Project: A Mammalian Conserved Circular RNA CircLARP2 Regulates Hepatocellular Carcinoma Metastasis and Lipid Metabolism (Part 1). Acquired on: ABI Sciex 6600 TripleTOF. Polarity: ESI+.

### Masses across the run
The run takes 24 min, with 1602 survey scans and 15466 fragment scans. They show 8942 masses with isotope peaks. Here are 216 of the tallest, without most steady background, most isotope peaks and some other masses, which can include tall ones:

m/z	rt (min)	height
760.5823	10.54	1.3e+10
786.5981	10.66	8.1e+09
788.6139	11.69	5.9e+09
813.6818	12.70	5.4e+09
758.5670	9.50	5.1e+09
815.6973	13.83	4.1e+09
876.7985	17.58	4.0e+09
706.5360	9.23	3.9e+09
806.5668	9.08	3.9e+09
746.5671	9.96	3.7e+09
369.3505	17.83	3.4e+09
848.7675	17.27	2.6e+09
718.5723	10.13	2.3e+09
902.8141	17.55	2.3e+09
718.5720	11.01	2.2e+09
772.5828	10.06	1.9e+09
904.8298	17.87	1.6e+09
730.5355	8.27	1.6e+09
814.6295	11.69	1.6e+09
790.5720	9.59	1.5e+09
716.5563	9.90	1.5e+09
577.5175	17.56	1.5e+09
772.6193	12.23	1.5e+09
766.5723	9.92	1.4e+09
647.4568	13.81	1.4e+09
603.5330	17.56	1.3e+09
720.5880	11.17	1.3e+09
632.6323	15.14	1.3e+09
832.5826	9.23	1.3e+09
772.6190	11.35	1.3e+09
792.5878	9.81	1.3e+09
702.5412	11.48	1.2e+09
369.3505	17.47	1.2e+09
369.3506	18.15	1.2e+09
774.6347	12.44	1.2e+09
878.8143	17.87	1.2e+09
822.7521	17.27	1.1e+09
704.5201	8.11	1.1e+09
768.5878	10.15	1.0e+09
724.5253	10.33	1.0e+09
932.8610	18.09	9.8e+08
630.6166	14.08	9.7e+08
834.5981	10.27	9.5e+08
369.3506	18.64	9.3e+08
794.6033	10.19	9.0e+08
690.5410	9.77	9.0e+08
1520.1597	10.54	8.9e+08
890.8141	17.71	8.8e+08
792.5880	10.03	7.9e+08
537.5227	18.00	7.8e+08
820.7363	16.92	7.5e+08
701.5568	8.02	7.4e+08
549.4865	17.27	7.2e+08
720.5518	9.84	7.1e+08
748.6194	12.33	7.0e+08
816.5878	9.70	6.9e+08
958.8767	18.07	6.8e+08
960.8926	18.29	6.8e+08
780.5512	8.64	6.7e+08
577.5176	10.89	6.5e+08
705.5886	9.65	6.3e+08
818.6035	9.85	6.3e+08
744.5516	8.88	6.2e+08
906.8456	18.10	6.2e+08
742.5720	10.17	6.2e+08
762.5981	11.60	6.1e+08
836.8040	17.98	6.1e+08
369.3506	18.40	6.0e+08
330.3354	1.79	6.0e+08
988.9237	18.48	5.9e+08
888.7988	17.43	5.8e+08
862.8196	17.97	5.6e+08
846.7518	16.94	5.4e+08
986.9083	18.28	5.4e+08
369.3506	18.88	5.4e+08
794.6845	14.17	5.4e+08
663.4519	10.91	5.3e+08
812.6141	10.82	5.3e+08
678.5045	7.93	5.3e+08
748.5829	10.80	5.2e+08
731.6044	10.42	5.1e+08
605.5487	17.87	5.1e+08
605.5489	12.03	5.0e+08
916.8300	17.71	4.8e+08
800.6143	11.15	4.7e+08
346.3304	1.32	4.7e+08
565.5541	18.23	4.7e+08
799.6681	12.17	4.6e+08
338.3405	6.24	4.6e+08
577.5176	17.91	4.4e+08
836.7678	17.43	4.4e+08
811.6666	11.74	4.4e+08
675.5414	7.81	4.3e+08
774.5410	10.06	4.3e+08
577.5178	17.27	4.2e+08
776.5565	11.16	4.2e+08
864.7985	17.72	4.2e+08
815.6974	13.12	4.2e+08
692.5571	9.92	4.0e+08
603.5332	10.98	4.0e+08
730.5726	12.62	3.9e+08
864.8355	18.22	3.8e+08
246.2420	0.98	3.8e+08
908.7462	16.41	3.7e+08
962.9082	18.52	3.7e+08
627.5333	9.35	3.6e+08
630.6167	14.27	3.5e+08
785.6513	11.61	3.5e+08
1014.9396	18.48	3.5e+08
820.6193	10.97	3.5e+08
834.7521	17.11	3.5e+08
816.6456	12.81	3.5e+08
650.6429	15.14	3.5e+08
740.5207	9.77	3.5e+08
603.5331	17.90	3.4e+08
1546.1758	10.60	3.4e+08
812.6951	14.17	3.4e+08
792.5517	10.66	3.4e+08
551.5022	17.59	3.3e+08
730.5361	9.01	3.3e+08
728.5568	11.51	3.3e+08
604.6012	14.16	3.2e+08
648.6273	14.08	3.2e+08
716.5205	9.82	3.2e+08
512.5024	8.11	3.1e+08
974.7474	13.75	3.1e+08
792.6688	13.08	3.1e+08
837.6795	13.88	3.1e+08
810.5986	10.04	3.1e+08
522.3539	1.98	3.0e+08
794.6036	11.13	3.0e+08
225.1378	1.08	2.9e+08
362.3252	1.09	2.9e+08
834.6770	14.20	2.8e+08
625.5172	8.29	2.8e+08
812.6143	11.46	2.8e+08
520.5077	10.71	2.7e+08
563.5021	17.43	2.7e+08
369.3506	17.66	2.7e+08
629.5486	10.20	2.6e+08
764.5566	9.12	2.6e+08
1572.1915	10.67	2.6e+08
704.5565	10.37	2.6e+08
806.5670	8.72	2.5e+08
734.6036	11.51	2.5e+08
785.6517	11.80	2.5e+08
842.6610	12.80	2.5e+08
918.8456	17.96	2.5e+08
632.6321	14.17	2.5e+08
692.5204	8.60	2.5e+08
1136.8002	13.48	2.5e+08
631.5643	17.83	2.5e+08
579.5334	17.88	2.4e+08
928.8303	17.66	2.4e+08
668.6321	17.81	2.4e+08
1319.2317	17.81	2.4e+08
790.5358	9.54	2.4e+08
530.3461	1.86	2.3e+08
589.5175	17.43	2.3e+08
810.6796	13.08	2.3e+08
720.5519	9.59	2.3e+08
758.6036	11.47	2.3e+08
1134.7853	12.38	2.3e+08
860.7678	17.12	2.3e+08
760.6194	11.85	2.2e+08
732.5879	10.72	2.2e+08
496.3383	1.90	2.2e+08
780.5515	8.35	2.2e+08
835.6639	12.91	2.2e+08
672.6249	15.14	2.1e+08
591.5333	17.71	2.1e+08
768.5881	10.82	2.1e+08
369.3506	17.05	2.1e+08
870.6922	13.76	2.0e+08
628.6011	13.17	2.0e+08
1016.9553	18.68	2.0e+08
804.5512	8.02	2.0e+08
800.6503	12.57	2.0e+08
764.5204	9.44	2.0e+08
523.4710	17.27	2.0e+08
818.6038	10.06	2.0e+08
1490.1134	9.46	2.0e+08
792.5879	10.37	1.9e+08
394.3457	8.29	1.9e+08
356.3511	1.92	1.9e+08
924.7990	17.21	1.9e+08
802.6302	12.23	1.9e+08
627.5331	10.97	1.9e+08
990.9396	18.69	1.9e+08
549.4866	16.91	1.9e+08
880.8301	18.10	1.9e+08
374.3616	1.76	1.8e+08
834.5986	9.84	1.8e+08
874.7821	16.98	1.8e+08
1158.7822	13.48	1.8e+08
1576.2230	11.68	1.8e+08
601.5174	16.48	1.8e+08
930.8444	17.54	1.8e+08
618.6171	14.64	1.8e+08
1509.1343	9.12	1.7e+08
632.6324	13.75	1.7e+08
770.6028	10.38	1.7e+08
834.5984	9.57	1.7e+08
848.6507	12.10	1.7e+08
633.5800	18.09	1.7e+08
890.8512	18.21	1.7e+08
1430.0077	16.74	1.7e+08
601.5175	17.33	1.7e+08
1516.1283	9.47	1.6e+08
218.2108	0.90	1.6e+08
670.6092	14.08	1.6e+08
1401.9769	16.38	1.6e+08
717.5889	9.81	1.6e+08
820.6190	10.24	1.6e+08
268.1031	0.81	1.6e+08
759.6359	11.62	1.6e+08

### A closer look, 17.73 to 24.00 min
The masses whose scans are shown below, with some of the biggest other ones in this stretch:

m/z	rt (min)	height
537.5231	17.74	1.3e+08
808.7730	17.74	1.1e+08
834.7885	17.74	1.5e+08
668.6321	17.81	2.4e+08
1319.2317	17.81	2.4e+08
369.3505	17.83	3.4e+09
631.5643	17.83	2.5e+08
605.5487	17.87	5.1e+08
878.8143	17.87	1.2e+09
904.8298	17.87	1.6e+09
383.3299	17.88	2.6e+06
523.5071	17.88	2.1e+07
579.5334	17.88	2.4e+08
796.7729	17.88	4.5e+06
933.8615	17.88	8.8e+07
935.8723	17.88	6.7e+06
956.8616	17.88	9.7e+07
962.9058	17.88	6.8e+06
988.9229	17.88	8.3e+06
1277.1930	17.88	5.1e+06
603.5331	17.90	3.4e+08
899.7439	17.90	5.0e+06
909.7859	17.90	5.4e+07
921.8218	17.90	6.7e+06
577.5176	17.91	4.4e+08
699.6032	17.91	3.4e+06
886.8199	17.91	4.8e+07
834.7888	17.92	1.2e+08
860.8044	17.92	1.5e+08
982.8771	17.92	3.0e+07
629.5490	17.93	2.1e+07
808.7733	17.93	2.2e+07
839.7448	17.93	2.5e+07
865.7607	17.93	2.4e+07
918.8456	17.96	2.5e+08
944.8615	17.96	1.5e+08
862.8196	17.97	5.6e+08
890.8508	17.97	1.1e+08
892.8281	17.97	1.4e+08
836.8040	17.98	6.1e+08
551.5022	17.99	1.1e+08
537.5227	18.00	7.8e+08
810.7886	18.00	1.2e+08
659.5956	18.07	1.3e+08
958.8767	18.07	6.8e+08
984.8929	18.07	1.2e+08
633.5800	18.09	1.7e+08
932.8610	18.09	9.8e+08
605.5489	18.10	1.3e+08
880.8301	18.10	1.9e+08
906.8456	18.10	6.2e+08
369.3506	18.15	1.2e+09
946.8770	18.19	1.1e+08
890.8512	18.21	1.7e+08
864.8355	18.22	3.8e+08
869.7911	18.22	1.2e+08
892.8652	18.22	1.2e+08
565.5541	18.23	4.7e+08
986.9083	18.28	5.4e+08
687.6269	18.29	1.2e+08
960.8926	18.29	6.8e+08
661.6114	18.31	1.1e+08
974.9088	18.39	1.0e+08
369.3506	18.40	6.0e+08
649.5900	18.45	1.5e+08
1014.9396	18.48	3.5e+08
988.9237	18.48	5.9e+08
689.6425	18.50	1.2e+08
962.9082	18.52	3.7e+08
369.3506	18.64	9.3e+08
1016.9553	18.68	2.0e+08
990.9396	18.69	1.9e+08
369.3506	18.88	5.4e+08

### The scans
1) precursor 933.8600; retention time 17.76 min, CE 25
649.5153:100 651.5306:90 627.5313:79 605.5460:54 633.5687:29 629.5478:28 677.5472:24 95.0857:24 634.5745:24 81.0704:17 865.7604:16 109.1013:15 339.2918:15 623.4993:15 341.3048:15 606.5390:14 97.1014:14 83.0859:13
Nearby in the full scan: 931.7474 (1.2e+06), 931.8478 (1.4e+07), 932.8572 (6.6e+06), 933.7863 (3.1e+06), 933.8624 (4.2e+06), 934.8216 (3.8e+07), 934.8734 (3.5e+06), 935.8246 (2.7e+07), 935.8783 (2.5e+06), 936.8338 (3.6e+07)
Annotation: Best ion formula, uncertain: C58H113N2O6+. Another ion of the same compound would help confirm this.
Assigned peaks:
81.0704 C6H9+
83.0859 C6H11+
95.0857 C7H11+
97.1014 C7H13+
109.1013 C8H13+
339.2918 C24H37N+•
341.3048 C21H41O3+
605.5460 C34H73N2O6+
623.4993 C36H67N2O6+
627.5313 C36H71N2O6+
629.5478 C36H73N2O6+
633.5687 C40H75NO4+•
651.5306 C38H71N2O6+

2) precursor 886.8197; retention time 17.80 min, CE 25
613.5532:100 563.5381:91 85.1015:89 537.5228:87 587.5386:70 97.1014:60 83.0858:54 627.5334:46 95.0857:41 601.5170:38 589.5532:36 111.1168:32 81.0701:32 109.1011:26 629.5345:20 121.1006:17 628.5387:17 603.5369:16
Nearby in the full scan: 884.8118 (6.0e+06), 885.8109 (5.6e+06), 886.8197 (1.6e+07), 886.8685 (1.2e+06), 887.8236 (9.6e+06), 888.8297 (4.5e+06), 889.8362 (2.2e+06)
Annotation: Best ion formula, uncertain: C57H108NO5+.
Assigned peaks:
81.0701 C6H9+
83.0858 C6H11+
85.1015 C6H13+
95.0857 C7H11+
97.1014 C7H13+
109.1011 C8H13+
111.1168 C8H15+
121.1006 C9H13+
537.5228 C35H69O3+
587.5386 C39H71O3+

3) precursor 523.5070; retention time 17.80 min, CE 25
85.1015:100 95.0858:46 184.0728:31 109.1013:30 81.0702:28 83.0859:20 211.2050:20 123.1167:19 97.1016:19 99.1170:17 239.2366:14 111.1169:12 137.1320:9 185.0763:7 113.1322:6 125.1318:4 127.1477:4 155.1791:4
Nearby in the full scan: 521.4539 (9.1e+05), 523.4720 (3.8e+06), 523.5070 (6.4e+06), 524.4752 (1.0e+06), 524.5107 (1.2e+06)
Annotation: Fragments with one fitting formula: 137.1320 C10H17+, 123.1167 C9H15+, 113.1322 C8H17+, 111.1169 C8H15+, 109.1013 C8H13+, 99.1170 C7H15+, 97.1016 C7H13+, 95.0858 C7H11+, 85.1015 C6H13+, 83.0859 C6H11+, 81.0702 C6H9+.

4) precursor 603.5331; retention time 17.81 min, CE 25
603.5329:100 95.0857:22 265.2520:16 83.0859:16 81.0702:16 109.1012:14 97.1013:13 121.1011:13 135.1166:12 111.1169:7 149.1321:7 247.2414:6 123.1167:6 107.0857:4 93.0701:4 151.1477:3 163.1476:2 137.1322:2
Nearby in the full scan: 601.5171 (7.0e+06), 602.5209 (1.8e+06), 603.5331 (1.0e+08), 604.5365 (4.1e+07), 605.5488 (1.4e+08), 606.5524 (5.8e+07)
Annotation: The ion is C39H71O4+. Likely class: Glycerolipids.
Assigned peaks:
81.0702 C6H9+
83.0859 C6H11+
93.0701 C7H9+
95.0857 C7H11+
97.1013 C7H13+
107.0857 C8H11+
109.1012 C8H13+
111.1169 C8H15+
121.1011 C9H13+
123.1167 C9H15+
135.1166 C10H15+
137.1322 C10H17+
149.1321 C11H17+
151.1477 C11H19+
163.1476 C12H19+
247.2414 C18H31+
265.2520 C18H33O+
603.5329 C39H71O4+ (precursor)

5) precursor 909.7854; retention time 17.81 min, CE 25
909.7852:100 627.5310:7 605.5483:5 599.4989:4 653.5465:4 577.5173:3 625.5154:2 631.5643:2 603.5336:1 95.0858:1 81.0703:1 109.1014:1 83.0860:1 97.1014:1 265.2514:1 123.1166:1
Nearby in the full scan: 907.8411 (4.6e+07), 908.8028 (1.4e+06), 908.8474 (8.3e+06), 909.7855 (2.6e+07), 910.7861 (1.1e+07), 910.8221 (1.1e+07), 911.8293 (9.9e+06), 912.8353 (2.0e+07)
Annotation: Ion C57H106NaO6+, likely [M+Na]+ of C57H106O6; structure open. Likely class: Glycerolipids.
Assigned peaks:
81.0703 C6H9+
83.0860 C6H11+
95.0858 C7H11+
97.1014 C7H13+
109.1014 C8H13+
123.1166 C9H15+
577.5173 C35H70NaO4+
605.5483 C37H74NaO4+
625.5154 C39H70NaO4+
627.5310 C39H72NaO4+
653.5465 C41H74NaO4+
909.7852 C57H106NaO6+ (precursor)

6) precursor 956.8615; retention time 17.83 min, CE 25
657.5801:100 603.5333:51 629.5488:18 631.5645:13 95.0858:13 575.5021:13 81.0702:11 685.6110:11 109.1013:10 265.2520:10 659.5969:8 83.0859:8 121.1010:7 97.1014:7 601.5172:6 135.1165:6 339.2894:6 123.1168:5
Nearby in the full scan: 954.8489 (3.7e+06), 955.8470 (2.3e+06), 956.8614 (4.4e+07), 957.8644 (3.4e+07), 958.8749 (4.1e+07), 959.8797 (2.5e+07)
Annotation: Lipid: TG 58:4 (C61H110O6, [M+NH4]+).
Assigned peaks:
81.0702 C6H9+
83.0859 C6H11+
95.0858 C7H11+
97.1014 C7H13+
109.1013 C8H13+
121.1010 C9H13+
123.1168 C9H15+
135.1165 C10H15+
265.2520 C18H33O+
339.2894 C21H39O3+
575.5021 C37H67O4+
603.5333 C39H71O4+
629.5488 C41H73O4+
631.5645 C41H75O4+
657.5801 C43H77O4+
659.5969 C43H79O4+
685.6110 C45H81O4+

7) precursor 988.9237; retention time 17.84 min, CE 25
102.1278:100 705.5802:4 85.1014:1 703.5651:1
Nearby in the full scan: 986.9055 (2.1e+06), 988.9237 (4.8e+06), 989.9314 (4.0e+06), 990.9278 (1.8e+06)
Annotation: Best ion formula, uncertain: C63H122NO6+.

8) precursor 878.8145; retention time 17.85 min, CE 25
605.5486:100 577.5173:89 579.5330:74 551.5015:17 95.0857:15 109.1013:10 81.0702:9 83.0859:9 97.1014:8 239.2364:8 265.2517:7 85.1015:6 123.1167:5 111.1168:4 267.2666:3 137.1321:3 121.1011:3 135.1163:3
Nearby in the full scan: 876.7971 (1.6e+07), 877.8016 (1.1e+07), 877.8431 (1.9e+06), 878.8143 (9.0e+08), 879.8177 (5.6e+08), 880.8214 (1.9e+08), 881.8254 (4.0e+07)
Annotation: Level 3: TG 52:1 | C55H104O6 | [M+NH4]+.
Assigned peaks:
81.0702 C6H9+
83.0859 C6H11+
85.1015 C6H13+
95.0857 C7H11+
97.1014 C7H13+
109.1013 C8H13+
111.1168 C8H15+
123.1167 C9H15+
239.2364 C16H31O+
265.2517 C18H33O+
605.5486 C39H73O4+

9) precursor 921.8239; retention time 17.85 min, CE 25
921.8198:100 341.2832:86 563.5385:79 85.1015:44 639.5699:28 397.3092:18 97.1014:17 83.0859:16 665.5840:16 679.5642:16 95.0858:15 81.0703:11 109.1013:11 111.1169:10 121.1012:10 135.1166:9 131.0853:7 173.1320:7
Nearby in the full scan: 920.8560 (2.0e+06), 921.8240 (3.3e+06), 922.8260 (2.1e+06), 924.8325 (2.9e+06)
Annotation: Fragments with one fitting formula: 173.1320 C13H17+, 135.1166 C10H15+, 131.0853 C10H11+, 121.1012 C9H13+, 111.1169 C8H15+, 109.1013 C8H13+, 97.1014 C7H13+, 95.0858 C7H11+, 85.1015 C6H13+, 83.0859 C6H11+, 81.0703 C6H9+.

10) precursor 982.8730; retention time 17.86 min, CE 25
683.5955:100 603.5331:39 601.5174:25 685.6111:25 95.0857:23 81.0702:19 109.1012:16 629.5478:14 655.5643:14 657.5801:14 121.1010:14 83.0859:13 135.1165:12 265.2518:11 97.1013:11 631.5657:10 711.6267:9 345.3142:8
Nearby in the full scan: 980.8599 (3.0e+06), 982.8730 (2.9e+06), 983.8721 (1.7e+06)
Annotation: Ion C63H116NO6+, likely [M+NH4]+ of C63H112O6; structure open. Likely class: Glycerolipids.
Assigned peaks:
81.0702 C6H9+
83.0859 C6H11+
95.0857 C7H11+
97.1013 C7H13+
109.1012 C8H13+
121.1010 C9H13+
135.1165 C10H15+
265.2518 C18H33O+
345.3142 C24H41O+
601.5174 C39H69O4+
603.5331 C39H71O4+
631.5657 C41H75O4+
655.5643 C43H75O4+
657.5801 C43H77O4+
683.5955 C45H79O4+
685.6111 C45H81O4+
711.6267 C47H83O4+

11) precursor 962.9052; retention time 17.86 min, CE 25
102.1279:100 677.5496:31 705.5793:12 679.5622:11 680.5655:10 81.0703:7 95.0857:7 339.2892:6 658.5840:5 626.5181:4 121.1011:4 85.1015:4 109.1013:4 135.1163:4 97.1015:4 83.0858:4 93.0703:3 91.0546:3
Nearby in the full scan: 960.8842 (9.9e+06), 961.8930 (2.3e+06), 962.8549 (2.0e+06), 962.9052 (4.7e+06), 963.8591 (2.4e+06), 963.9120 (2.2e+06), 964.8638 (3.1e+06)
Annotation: Best ion formula, uncertain: C61H120NO6+.
Assigned peaks:
81.0703 C6H9+
85.1015 C6H13+
95.0857 C7H11+
109.1013 C8H13+
121.1011 C9H13+
135.1163 C10H15+
339.2892 C21H39O3+

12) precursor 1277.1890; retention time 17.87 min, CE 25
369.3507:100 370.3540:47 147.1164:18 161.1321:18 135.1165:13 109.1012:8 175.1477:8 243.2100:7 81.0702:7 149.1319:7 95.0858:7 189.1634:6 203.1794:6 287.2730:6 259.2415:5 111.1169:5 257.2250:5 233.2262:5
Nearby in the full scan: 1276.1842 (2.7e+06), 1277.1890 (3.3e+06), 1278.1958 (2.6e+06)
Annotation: Fragments with one fitting formula: 161.1321 C12H17+, 147.1164 C11H15+, 135.1165 C10H15+, 111.1169 C8H15+, 109.1012 C8H13+, 95.0858 C7H11+, 81.0702 C6H9+.

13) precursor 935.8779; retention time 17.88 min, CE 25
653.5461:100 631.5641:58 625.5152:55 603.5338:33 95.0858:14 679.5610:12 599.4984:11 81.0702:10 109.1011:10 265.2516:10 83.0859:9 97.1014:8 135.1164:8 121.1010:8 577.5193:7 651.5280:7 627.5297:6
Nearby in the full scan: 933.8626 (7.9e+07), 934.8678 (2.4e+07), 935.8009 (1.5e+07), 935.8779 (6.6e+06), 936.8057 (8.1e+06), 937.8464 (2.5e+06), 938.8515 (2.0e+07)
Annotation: Fragments with one fitting formula: 135.1164 C10H15+, 121.1010 C9H13+, 109.1011 C8H13+, 97.1014 C7H13+, 95.0858 C7H11+, 83.0859 C6H11+, 81.0702 C6H9+. The spectrum may be mixed.

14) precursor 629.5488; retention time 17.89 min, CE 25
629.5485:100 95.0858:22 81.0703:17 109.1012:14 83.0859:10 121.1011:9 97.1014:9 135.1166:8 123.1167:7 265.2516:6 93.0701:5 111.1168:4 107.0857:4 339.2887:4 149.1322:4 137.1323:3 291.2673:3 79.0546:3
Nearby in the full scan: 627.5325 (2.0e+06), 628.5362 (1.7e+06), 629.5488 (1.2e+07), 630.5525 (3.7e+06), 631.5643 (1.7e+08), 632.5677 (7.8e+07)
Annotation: The ion is C41H73O4+. Likely class: Glycerolipids.
Assigned peaks:
79.0546 C6H7+
81.0703 C6H9+
83.0859 C6H11+
93.0701 C7H9+
95.0858 C7H11+
97.1014 C7H13+
107.0857 C8H11+
109.1012 C8H13+
111.1168 C8H15+
121.1011 C9H13+
123.1167 C9H15+
135.1166 C10H15+
137.1323 C10H17+
149.1322 C11H17+
339.2887 C21H39O3+
629.5485 C41H73O4+ (precursor)

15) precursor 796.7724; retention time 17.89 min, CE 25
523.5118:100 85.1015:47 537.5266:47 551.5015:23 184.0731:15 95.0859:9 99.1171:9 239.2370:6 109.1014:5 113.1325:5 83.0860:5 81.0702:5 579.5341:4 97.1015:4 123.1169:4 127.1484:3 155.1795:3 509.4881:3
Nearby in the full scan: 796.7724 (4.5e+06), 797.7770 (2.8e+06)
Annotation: The ion is C50H102NO5+.

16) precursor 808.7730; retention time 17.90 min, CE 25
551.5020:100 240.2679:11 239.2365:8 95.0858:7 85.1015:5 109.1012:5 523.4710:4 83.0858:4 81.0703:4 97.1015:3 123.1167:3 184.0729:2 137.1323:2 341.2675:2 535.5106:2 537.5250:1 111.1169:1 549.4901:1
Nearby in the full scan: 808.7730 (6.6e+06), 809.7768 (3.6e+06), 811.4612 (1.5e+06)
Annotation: Best ion formula, uncertain: C51H102NO5+.
Assigned peaks:
81.0703 C6H9+
83.0858 C6H11+
85.1015 C6H13+
95.0858 C7H11+
109.1012 C8H13+
239.2365 C16H31O+
240.2679 C16H34N+
523.4710 C33H63O4+
551.5020 C35H67O4+

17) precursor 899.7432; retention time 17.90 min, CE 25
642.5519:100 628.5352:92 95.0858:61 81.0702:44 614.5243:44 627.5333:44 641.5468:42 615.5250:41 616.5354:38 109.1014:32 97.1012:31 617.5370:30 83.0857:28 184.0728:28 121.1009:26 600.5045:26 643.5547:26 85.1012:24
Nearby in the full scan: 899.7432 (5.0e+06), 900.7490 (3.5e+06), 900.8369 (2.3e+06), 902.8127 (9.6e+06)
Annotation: Appears at about the same time as scan 8, and the two masses fit one molecule, C55H104O6, as [M+NH4]+ there and [M+K]+ here. So this ion is probably C55H104KO6+.

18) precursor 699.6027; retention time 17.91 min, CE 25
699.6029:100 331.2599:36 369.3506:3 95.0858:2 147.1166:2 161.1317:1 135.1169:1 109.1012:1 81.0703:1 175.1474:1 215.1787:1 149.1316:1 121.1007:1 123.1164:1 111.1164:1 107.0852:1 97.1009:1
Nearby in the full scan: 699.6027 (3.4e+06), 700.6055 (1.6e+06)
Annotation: Probably CE 20:2, C47H80O2, as [M+Na]+.
Assigned peaks:
95.0858 C7H11+
147.1166 C11H15+
331.2599 C20H36NaO2+
369.3506 C27H45+
699.6029 C47H80NaO2+ (precursor)

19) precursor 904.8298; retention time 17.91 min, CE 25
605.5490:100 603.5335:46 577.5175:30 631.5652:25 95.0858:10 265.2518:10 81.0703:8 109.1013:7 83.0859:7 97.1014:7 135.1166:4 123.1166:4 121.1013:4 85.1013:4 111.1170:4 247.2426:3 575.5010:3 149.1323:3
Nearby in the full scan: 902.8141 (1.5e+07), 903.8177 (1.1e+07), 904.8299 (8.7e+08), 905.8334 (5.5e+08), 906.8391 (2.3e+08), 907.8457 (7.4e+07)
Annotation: Elutes with scan 5, and together they fit one molecule, C57H106O6, as [M+Na]+ there and [M+NH4]+ here. Level 3: TG 54:2 | C57H106O6 | [M+NH4]+.
Assigned peaks:
81.0703 C6H9+
83.0859 C6H11+
95.0858 C7H11+
97.1014 C7H13+
109.1013 C8H13+
121.1013 C9H13+
123.1166 C9H15+
135.1166 C10H15+
265.2518 C18H33O+
577.5175 C37H69O4+
603.5335 C39H71O4+
605.5490 C39H73O4+
631.5652 C41H75O4+

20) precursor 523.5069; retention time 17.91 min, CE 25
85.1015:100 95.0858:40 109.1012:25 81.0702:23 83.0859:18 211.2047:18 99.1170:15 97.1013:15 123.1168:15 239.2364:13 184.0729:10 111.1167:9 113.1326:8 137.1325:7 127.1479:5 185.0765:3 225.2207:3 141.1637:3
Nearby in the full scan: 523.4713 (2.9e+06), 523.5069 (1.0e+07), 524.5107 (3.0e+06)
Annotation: Best ion formula, uncertain: C34H67O3+.
Assigned peaks:
81.0702 C6H9+
83.0859 C6H11+
85.1015 C6H13+
95.0858 C7H11+
97.1013 C7H13+
99.1170 C7H15+
109.1012 C8H13+
111.1167 C8H15+
113.1326 C8H17+
123.1168 C9H15+
127.1479 C9H19+
137.1325 C10H17+
239.2364 C16H31O+

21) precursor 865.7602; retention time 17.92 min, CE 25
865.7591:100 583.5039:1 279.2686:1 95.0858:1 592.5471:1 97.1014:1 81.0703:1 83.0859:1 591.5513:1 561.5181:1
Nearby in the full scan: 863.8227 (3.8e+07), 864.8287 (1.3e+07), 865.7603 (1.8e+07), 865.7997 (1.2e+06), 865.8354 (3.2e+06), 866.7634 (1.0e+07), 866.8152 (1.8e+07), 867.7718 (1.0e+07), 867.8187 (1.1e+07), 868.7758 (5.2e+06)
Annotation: Best ion formula, uncertain: C55H102NaO5+. Another ion of the same compound would help confirm this.
Assigned peaks:
81.0703 C6H9+
83.0859 C6H11+
95.0858 C7H11+
97.1014 C7H13+
279.2686 C19H35O+
865.7591 C55H102NaO5+ (precursor)

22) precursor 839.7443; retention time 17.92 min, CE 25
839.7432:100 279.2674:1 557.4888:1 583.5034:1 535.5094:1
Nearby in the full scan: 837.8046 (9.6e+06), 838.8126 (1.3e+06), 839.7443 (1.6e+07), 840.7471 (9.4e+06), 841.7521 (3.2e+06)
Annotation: Best ion formula, uncertain: C53H100NaO5+.
Assigned peaks:
279.2674 C19H35O+
535.5094 C35H67O3+
839.7432 C53H100NaO5+ (precursor)

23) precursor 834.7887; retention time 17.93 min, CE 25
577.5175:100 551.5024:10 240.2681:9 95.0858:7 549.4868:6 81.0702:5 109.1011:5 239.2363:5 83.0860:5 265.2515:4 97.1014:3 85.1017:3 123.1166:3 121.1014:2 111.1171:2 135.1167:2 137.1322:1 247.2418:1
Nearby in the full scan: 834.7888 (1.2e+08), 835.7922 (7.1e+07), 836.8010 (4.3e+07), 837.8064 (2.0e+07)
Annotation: Best ion formula, uncertain: C53H104NO5+.
Assigned peaks:
81.0702 C6H9+
83.0860 C6H11+
95.0858 C7H11+
109.1011 C8H13+
239.2363 C16H31O+
240.2681 C16H34N+
549.4868 C35H65O4+
551.5024 C35H67O4+
577.5175 C37H69O4+

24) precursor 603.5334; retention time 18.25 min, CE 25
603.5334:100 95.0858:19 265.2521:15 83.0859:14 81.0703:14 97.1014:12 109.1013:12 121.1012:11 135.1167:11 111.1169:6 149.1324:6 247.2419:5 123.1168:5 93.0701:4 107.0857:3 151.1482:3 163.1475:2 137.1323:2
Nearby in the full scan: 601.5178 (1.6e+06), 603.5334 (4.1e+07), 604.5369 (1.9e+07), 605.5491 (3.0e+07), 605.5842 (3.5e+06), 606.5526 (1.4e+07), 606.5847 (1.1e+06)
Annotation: This mass peaks at the same time as that of scan 19, whose fragments include this mass, so it may be a piece formed before the scan. Without that clue: The ion is C39H71O4+. Likely class: Glycerolipids.
Assigned peaks:
81.0703 C6H9+
83.0859 C6H11+
93.0701 C7H9+
95.0858 C7H11+
97.1014 C7H13+
107.0857 C8H11+
109.1013 C8H13+
111.1169 C8H15+
121.1012 C9H13+
123.1168 C9H15+
135.1167 C10H15+
137.1323 C10H17+
149.1324 C11H17+
151.1482 C11H19+
163.1475 C12H19+
247.2419 C18H31+
265.2521 C18H33O+
603.5334 C39H71O4+ (precursor)

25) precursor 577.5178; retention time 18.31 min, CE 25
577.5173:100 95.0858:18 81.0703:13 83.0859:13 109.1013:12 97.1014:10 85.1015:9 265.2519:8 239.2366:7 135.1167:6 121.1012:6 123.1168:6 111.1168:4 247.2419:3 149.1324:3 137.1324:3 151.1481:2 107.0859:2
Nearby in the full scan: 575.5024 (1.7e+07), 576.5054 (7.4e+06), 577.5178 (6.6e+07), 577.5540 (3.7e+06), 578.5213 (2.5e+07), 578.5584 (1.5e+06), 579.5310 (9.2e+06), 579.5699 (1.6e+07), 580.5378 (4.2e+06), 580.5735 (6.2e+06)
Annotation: The ion is C37H69O4+.
Assigned peaks:
81.0703 C6H9+
83.0859 C6H11+
85.1015 C6H13+
95.0858 C7H11+
97.1014 C7H13+
107.0859 C8H11+
109.1013 C8H13+
111.1168 C8H15+
121.1012 C9H13+
123.1168 C9H15+
135.1167 C10H15+
137.1324 C10H17+
149.1324 C11H17+
151.1481 C11H19+
239.2366 C16H31O+
247.2419 C18H31+
265.2519 C18H33O+
577.5173 C37H69O4+ (precursor)

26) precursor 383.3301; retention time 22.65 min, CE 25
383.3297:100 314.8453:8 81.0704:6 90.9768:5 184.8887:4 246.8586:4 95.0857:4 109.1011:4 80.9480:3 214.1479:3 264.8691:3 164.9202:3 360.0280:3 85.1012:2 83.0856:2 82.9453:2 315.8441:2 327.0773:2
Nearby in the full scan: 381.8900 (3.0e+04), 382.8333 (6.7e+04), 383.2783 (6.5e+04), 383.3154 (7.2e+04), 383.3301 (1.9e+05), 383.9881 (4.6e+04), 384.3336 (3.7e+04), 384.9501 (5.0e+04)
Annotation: Best ion formula, uncertain: C27H43O+. This spectrum alone may not be enough to confirm it. The spectrum may be mixed.

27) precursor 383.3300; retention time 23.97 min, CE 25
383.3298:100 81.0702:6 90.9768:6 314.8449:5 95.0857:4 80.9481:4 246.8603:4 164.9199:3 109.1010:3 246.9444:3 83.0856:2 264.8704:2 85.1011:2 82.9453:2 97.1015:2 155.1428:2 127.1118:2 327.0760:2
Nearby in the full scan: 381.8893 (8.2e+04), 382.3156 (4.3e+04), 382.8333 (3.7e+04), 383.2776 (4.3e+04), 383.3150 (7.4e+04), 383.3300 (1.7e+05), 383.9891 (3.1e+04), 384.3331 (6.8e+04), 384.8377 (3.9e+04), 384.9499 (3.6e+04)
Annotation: Best ion formula, uncertain: C27H43O+. This spectrum alone may not be enough to confirm it.

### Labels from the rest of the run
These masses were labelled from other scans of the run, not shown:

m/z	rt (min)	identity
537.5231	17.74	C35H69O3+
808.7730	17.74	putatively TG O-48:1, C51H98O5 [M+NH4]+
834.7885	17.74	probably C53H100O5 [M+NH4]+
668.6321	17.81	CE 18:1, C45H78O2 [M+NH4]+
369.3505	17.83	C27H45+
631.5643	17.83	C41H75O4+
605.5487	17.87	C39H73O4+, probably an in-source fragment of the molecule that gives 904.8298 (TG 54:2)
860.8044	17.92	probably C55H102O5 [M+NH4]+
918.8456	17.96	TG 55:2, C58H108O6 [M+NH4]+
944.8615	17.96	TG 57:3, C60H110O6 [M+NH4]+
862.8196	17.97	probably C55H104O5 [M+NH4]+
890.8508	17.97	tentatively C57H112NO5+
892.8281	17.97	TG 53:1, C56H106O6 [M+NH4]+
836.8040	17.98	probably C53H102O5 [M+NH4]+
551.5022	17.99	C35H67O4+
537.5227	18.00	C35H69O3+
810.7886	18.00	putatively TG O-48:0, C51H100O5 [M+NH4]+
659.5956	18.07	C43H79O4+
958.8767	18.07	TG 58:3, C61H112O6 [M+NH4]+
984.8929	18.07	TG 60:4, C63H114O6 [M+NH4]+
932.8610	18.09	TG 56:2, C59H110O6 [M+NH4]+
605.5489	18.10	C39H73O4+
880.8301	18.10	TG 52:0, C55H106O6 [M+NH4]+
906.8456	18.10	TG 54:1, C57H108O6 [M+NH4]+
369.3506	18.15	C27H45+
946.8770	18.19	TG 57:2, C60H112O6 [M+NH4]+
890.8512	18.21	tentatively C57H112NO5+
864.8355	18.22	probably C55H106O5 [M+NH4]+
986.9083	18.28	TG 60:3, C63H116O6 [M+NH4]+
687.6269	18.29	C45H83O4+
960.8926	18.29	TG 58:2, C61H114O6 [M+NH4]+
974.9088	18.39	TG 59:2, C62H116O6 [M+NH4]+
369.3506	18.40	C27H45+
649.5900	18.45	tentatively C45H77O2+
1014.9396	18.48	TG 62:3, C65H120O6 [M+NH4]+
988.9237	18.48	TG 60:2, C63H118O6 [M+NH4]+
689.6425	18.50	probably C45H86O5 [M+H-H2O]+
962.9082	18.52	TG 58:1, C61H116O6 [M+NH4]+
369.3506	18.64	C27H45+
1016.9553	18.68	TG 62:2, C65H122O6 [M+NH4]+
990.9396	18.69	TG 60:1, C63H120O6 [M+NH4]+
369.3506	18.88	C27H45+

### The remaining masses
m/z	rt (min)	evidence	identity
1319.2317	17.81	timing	probably [2M+NH4]+ of the molecule that gives 668.6321 (CE 18:1)
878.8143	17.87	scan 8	TG 52:1, C55H104O6 [M+NH4]+
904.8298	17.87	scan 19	TG 54:2, C57H106O6 [M+NH4]+
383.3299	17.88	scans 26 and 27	tentatively C27H43O+ (the spectrum may be mixed)
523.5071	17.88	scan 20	tentatively C34H67O3+
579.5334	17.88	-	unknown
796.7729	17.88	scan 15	probably C50H102NO5+
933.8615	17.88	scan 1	tentatively C58H113N2O6+
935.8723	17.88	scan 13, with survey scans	probably an isotope peak of 930.8456
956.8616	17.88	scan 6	TG 58:4, C61H110O6 [M+NH4]+
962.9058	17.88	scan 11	tentatively C61H120NO6+
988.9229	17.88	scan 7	tentatively C63H122NO6+
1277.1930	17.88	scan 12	unknown
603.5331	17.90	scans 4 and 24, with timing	C39H71O4+, probably an in-source fragment of the molecule that gives 904.8298 (TG 54:2)
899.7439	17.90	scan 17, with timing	probably [M+K]+ of the molecule that gives 878.8143 (TG 52:1)
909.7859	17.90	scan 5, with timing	probably [M+Na]+ of the molecule that gives 904.8298 (TG 54:2)
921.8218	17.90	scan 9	unknown
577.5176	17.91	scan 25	C37H69O4+
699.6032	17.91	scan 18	likely CE 20:2, C47H80O2 [M+Na]+
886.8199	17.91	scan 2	tentatively C57H108NO5+
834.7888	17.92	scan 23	tentatively C53H104NO5+
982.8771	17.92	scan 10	probably C63H112O6 [M+NH4]+
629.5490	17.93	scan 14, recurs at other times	C41H73O4+ (perhaps background, or a peak's tail)
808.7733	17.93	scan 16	tentatively C51H102NO5+
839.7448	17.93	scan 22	tentatively C53H100NaO5+
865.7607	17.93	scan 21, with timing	probably [M+Na]+ of the molecule that gives 860.8044 (C55H102O5)
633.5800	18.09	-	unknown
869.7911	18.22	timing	probably [M+Na]+ of the molecule that gives 864.8355 (C55H106O5)
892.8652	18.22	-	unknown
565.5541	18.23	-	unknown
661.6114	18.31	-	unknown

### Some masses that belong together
- At 17.81 min, 2 masses probably come from one molecule, CE 18:1 (C45H78O2): 668.6321 [M+NH4]+ and 1319.2317 [2M+NH4]+.
- At 17.87 min, 4 masses probably come from one molecule, TG 54:2 (C57H106O6): 904.8298 [M+NH4]+, 909.7859 [M+Na]+, 603.5331 fragment and 605.5487 fragment.
- At 17.87 min, 2 masses probably come from one molecule, TG 52:1 (C55H104O6): 878.8143 [M+NH4]+ and 899.7439 [M+K]+.
- At 17.92 min, 2 masses probably come from one molecule, C55H102O5: 860.8044 [M+NH4]+ and 865.7607 [M+Na]+.
- At 18.22 min, 2 masses probably come from one molecule, C55H106O5: 864.8355 [M+NH4]+ and 869.7911 [M+Na]+.